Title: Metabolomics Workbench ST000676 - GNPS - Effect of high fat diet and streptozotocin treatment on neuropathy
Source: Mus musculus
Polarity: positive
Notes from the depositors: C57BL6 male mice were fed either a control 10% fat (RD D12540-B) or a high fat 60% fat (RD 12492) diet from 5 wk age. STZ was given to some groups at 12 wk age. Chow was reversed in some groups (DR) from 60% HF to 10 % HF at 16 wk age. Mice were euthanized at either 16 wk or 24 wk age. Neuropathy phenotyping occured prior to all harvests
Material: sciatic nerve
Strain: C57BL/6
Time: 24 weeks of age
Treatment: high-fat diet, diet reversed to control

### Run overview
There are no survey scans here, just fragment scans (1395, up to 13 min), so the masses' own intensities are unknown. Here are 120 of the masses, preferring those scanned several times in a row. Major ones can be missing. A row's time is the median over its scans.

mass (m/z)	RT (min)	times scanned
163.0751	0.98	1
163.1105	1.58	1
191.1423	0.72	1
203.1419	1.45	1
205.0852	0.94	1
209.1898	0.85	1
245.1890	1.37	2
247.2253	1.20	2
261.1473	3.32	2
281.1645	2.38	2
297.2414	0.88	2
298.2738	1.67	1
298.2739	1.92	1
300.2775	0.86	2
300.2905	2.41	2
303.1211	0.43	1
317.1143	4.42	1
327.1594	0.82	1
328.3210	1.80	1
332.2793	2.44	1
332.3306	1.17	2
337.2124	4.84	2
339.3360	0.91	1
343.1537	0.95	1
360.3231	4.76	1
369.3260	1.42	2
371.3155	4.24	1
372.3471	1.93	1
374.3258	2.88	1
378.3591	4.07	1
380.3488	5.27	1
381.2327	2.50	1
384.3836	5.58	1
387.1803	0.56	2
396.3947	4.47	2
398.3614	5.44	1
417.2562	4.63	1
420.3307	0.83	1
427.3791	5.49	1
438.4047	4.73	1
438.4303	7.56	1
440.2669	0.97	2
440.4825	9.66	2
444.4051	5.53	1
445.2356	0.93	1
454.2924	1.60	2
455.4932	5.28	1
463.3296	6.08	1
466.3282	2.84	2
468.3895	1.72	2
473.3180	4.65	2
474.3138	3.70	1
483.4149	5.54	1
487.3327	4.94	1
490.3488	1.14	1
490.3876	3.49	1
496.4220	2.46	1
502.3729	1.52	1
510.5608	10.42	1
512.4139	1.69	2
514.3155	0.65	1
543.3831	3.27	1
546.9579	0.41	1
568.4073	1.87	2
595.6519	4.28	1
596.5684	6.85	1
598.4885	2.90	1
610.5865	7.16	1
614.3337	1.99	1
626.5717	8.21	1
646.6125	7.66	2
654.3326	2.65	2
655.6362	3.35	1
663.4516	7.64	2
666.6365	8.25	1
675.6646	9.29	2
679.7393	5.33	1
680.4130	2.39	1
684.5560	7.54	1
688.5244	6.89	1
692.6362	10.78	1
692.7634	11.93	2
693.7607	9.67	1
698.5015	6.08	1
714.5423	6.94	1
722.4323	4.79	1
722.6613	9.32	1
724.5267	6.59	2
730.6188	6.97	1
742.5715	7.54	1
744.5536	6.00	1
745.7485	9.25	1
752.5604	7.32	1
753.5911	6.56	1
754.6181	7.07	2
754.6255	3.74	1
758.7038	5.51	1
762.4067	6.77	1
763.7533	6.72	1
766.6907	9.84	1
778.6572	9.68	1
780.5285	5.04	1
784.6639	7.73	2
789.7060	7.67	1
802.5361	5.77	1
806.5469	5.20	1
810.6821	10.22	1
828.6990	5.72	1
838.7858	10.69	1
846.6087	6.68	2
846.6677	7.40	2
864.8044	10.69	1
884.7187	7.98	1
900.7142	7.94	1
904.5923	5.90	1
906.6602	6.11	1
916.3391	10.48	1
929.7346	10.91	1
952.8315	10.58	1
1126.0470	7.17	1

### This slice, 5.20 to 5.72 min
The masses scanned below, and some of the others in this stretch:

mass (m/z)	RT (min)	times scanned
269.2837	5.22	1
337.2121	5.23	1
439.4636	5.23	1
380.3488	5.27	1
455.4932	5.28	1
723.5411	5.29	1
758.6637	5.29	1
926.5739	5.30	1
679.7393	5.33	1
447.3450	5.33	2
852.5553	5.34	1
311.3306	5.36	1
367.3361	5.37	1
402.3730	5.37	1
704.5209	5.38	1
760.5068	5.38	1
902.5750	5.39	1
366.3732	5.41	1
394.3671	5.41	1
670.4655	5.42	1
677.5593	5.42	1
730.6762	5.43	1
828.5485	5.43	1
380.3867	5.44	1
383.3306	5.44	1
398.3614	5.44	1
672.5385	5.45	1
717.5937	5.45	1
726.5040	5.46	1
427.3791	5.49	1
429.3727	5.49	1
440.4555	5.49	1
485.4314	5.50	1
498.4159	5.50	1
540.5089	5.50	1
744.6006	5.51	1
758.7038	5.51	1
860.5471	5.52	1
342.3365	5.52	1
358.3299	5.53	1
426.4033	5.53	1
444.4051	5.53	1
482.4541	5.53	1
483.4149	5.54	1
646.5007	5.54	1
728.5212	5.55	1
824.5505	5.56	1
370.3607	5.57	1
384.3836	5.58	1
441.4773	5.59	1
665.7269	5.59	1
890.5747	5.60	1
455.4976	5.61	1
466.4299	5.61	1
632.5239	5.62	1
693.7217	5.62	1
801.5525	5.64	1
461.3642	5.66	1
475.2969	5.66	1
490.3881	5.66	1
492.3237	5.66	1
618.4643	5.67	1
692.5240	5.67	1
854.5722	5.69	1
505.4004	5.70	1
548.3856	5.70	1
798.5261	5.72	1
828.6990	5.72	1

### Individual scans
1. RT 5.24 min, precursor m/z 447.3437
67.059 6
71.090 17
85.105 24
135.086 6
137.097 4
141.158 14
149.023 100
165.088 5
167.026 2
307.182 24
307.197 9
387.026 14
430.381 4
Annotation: No confident formula. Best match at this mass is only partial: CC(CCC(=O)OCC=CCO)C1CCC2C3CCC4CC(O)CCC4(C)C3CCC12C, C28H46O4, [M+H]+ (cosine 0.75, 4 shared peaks).

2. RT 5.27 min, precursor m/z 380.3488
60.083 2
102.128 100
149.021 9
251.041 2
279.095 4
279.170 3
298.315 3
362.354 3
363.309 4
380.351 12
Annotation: Best ion formula, uncertain: C24H46NO2+. (p = 0.61)

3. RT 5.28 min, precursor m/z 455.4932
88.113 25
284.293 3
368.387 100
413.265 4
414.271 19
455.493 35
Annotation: Ranked ion formulas (unconfirmed): C29H63N2O+, score 0.37. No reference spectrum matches.

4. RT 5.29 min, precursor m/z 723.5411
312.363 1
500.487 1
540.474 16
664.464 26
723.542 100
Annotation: Tentatively the lipid SM 34:2;O2 (C39H77N2O6P, [M+Na]+). (p = 0.55)

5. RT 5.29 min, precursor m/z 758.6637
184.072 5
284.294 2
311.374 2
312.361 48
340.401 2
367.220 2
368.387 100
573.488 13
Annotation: Ranked ion formulas (unconfirmed): C48H88NO5+, score 0.78. If right, neutral C48H84O5, [M+NH4]+. If C48H88NO5+: peaks explained: 368.387 C24H50NO+, 312.361 C21H46N+. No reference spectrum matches.

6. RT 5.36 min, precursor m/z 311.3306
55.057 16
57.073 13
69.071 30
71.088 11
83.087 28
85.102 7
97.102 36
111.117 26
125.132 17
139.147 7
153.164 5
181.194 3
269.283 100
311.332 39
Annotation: Losses from the precursor: C3H6 to 269.283. Best ion formula, uncertain: C21H43O+. (p = 0.66)

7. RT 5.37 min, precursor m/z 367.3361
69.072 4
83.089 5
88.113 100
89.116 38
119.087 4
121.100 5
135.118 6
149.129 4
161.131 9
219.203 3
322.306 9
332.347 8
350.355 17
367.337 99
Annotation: Best ion formula, uncertain: C27H43+. This ion alone may not settle the call.

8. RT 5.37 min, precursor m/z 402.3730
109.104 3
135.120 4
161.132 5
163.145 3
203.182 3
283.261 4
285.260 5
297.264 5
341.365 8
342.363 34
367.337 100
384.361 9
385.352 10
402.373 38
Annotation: Losses from the precursor: H2O + NH3 to 367.337. The ion is C27H48NO+. (p = 0.96) Class: Steroids and steroid derivatives. A better scan would help confirm this.

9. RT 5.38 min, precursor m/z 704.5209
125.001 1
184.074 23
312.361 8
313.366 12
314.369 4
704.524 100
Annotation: Fragments: 312.361 C21H46N+, 184.074 C5H15NO4P+. Level 3: PC 30:1 | C38H74NO8P | [M+H]+.

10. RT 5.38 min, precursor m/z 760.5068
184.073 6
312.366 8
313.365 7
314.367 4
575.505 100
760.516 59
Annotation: Best ion formula, uncertain: C40H75NO10P+. (p = 0.87) Class: Glycerophospholipids.

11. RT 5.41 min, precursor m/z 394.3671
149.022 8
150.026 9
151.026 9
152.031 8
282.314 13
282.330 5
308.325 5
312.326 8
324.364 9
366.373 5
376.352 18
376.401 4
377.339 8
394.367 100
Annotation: Losses from the precursor: CO to 366.373. No confident formula. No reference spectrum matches.

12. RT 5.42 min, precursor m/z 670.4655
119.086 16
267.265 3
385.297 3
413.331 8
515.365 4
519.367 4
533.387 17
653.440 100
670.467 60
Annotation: Losses from the precursor: NH3 to 653.440. Likely formula C40H60O7 ([M+NH4]+, ion C40H64NO7+). (p = 0.79)

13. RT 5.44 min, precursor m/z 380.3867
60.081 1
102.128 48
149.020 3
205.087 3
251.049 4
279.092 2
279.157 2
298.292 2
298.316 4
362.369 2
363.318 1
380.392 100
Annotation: Small ions: 102.128 C6H16N+. Ranked ion formulas (unconfirmed): C25H50NO+, score 0.41. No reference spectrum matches.

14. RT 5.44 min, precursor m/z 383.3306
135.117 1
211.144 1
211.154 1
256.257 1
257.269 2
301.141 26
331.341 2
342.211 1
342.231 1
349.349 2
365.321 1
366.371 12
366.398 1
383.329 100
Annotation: Best ion formula, uncertain: C27H43O+. The call may need more than this one scan.

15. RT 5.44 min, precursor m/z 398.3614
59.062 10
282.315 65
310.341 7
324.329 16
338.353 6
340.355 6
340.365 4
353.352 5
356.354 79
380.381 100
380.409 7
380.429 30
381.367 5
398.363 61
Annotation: The ion is C24H48NO3+. A better scan would help confirm this.

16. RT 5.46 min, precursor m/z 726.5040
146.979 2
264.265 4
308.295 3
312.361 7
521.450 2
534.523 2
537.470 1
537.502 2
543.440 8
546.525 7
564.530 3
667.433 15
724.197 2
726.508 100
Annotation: Elutes with scan 9, and together they fit one molecule, C38H74NO8P, as [M+H]+ there and [M+Na]+ here. Losses from the precursor: C3H9N to 667.433. Probably PC 30:1, C38H74NO8P, as [M+Na]+. A better scan would help confirm this. (p = 0.86)

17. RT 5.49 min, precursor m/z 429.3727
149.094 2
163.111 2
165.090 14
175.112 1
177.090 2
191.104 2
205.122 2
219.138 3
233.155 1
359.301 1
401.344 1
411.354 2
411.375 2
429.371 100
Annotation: The ion is C29H49O2+. A better scan would help confirm this. (p = 0.91)

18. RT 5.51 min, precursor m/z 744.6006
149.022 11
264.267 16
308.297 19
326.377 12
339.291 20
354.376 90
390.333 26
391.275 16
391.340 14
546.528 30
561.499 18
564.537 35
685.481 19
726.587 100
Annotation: Losses from the precursor: H2O to 726.587, C6H12O6 to 564.537. Tentatively the lipid HexCer 36:0;O4 (C42H83NO10, [M+H-H2O]+). (p = 0.61)

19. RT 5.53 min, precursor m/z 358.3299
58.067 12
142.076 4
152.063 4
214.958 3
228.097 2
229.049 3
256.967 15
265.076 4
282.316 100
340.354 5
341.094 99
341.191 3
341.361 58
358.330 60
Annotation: Best ion formula, uncertain: C21H44NO3+.

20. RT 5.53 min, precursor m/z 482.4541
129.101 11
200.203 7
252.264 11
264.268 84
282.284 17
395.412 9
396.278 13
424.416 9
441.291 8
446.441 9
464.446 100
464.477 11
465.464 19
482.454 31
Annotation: Likely formula C30H59NO3 ([M+H]+, ion C30H60NO3+). A better scan would help confirm this. (p = 0.76)

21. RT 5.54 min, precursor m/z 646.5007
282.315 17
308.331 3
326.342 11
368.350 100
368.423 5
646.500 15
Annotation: Ranked ion formulas (unconfirmed): C39H68NO6+, score 0.28. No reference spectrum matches.

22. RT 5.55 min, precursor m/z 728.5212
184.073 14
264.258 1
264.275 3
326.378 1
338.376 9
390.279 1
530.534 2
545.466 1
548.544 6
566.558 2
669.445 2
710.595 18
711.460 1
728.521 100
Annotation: Best ion formula, uncertain: C40H75NO8P+. A better scan would help confirm this. (p = 0.75)

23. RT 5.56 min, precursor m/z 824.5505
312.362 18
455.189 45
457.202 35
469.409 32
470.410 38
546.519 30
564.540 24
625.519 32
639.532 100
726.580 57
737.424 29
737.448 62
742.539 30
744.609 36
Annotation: Best ion formula, uncertain: C42H82NO12S+. A better scan would help confirm this.

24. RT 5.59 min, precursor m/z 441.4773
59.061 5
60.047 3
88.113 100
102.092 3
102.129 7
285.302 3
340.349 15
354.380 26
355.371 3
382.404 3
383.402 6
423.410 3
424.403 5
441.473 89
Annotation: Small ions: 88.113 C5H14N+. Ranked ion formulas (unconfirmed): C28H61N2O+, score 0.32. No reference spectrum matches.

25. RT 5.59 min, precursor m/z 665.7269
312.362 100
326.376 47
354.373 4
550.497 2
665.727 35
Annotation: Ranked ion formulas (unconfirmed): C44H93N2O+, score 0.38. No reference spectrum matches.

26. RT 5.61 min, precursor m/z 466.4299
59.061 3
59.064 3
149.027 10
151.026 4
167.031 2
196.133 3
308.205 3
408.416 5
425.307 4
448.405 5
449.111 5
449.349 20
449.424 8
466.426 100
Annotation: Small ions: 59.061 C2H7N2+. No confident formula. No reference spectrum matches.

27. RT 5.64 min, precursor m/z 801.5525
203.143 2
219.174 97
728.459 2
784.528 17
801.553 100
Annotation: Losses from the precursor: NH3 to 784.528. [M+NH4]+ of C48H69N3O6; best candidate, uncertain: Irganox 3114, CC(C)(C)c1cc(Cn2c(=O)n(Cc3cc(C(C)(C)C)c(O)c(C(C)(C)C)c3)c(=O)n(Cc3cc(C(C)(C)C)c(O)c(C(C)(C)C)c3)c2=O)cc(C(C)(C)C)c1O. (p = 0.65). Class: Benzene and substituted derivatives.
Possible structures for C48H69N3O6 [M+NH4]+ (probability):
  Irganox 3114, CC(C)(C)c1cc(Cn2c(=O)n(Cc3cc(C(C)(C)C)c(O)c(C(C)(C)C)c3)c(=O)n(Cc3cc(C(C)(C)C)c(O)c(C(C)(C)C)c3)c2=O)cc(C(C)(C)C)c1O: 0.65
  none of these: 0.35

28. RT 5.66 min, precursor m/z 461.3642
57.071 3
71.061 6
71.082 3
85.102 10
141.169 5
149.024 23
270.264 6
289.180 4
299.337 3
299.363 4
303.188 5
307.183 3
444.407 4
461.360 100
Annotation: Best ion formula, uncertain: C29H49O4+.

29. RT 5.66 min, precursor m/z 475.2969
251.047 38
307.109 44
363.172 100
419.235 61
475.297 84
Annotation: Losses from the precursor: C4H8 to 419.235. Assigned product ions: 419.235 C24H36O4P+, 363.172 C20H28O4P+, 307.109 C16H20O4P+, 251.047 C12H12O4P+. [M+H]+ of C28H43O4P; best candidate, uncertain: bis(2,4-ditert-butylphenyl) hydrogen phosphate, CC(C)(C)c1ccc(OP(=O)(O)Oc2ccc(C(C)(C)C)cc2C(C)(C)C)c(C(C)(C)C)c1. (p = 0.59). Class: Organic phosphoric acids and derivatives.
Possible structures for C28H43O4P [M+H]+ (probability):
  bis(2,4-ditert-butylphenyl) hydrogen phosphate, CC(C)(C)c1ccc(OP(=O)(O)Oc2ccc(C(C)(C)C)cc2C(C)(C)C)c(C(C)(C)C)c1: 0.59
  none of these: 0.41

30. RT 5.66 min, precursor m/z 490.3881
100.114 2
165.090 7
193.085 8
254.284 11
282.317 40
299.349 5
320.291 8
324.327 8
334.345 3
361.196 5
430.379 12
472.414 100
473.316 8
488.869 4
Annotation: Best ion formula, uncertain: C30H52NO4+. A better scan would help confirm this.

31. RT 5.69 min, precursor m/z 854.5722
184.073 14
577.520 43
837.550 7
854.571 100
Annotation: Best ion formula, uncertain: C43H85NO13P+. (p = 0.59)

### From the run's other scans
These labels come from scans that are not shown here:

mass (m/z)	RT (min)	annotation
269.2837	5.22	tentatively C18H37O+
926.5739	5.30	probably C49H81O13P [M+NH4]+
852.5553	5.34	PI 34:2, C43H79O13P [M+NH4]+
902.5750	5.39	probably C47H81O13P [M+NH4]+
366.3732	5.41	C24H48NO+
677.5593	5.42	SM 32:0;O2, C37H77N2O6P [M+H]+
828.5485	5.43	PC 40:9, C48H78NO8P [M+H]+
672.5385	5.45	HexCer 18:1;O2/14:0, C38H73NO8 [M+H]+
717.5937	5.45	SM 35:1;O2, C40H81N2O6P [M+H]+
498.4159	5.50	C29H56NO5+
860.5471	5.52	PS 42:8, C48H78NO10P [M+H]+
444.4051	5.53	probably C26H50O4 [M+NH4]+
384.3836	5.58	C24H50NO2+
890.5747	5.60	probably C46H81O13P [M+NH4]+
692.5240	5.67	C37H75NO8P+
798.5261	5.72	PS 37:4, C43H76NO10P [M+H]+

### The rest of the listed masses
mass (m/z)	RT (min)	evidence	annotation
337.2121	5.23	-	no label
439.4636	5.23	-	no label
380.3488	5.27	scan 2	tentatively C24H46NO2+
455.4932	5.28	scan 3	no label
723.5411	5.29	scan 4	tentatively SM 34:2;O2, C39H77N2O6P [M+Na]+
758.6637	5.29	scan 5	no label
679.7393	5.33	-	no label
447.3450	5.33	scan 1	no label
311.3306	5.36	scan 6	tentatively C21H43O+
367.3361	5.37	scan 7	tentatively C27H43+
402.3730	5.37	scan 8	probably C27H48NO+
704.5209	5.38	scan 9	PC 30:1, C38H74NO8P [M+H]+
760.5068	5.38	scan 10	tentatively C40H75NO10P+
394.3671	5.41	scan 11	no label
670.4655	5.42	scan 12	probably C40H60O7 [M+NH4]+
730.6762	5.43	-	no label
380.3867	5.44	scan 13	no label
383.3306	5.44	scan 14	tentatively C27H43O+
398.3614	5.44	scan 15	probably C24H48NO3+
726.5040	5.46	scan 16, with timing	probably [M+Na]+ of the molecule that gives 704.5209 (PC 30:1)
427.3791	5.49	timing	probably [M+H]+ of the molecule that gives 444.4051 (C26H50O4)
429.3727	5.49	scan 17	probably C29H49O2+
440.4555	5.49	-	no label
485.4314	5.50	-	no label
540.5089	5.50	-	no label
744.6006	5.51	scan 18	tentatively HexCer 36:0;O4, C42H83NO10 [M+H-H2O]+
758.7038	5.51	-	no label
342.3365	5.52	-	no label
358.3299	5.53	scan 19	tentatively C21H44NO3+
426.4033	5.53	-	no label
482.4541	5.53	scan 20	probably C30H59NO3 [M+H]+
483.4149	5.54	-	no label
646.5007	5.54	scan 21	no label
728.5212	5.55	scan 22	tentatively C40H75NO8P+
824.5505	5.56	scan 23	tentatively C42H82NO12S+
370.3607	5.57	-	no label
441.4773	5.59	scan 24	no label
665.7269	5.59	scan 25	no label
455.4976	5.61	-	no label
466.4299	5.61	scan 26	no label
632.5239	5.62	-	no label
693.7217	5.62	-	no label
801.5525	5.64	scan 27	tentatively Irganox 3114, C48H69N3O6 [M+NH4]+, usually a lab contaminant
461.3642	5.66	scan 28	tentatively C29H49O4+
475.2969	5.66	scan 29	tentatively bis(2,4-ditert-butylphenyl) hydrogen phosphate, C28H43O4P [M+H]+, usually a lab contaminant
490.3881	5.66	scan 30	tentatively C30H52NO4+
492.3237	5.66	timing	probably [M+NH4]+ of the molecule that gives 475.2969 (C28H43O4P), usually a lab contaminant
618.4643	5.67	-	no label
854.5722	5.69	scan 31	tentatively C43H85NO13P+
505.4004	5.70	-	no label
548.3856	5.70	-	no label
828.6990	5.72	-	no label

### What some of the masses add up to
- At 5.38 min, 2 masses probably come from one molecule, PC 30:1 (C38H74NO8P): 704.5209 [M+H]+ and 726.5040 [M+Na]+.
- At 5.53 min, 2 masses probably come from one molecule, C26H50O4: 444.4051 [M+NH4]+ and 427.3791 [M+H]+.
- At 5.66 min, 2 masses probably come from one molecule, tentatively bis(2,4-ditert-butylphenyl) hydrogen phosphate (C28H43O4P), usually a lab contaminant: 475.2969 [M+H]+ and 492.3237 [M+NH4]+.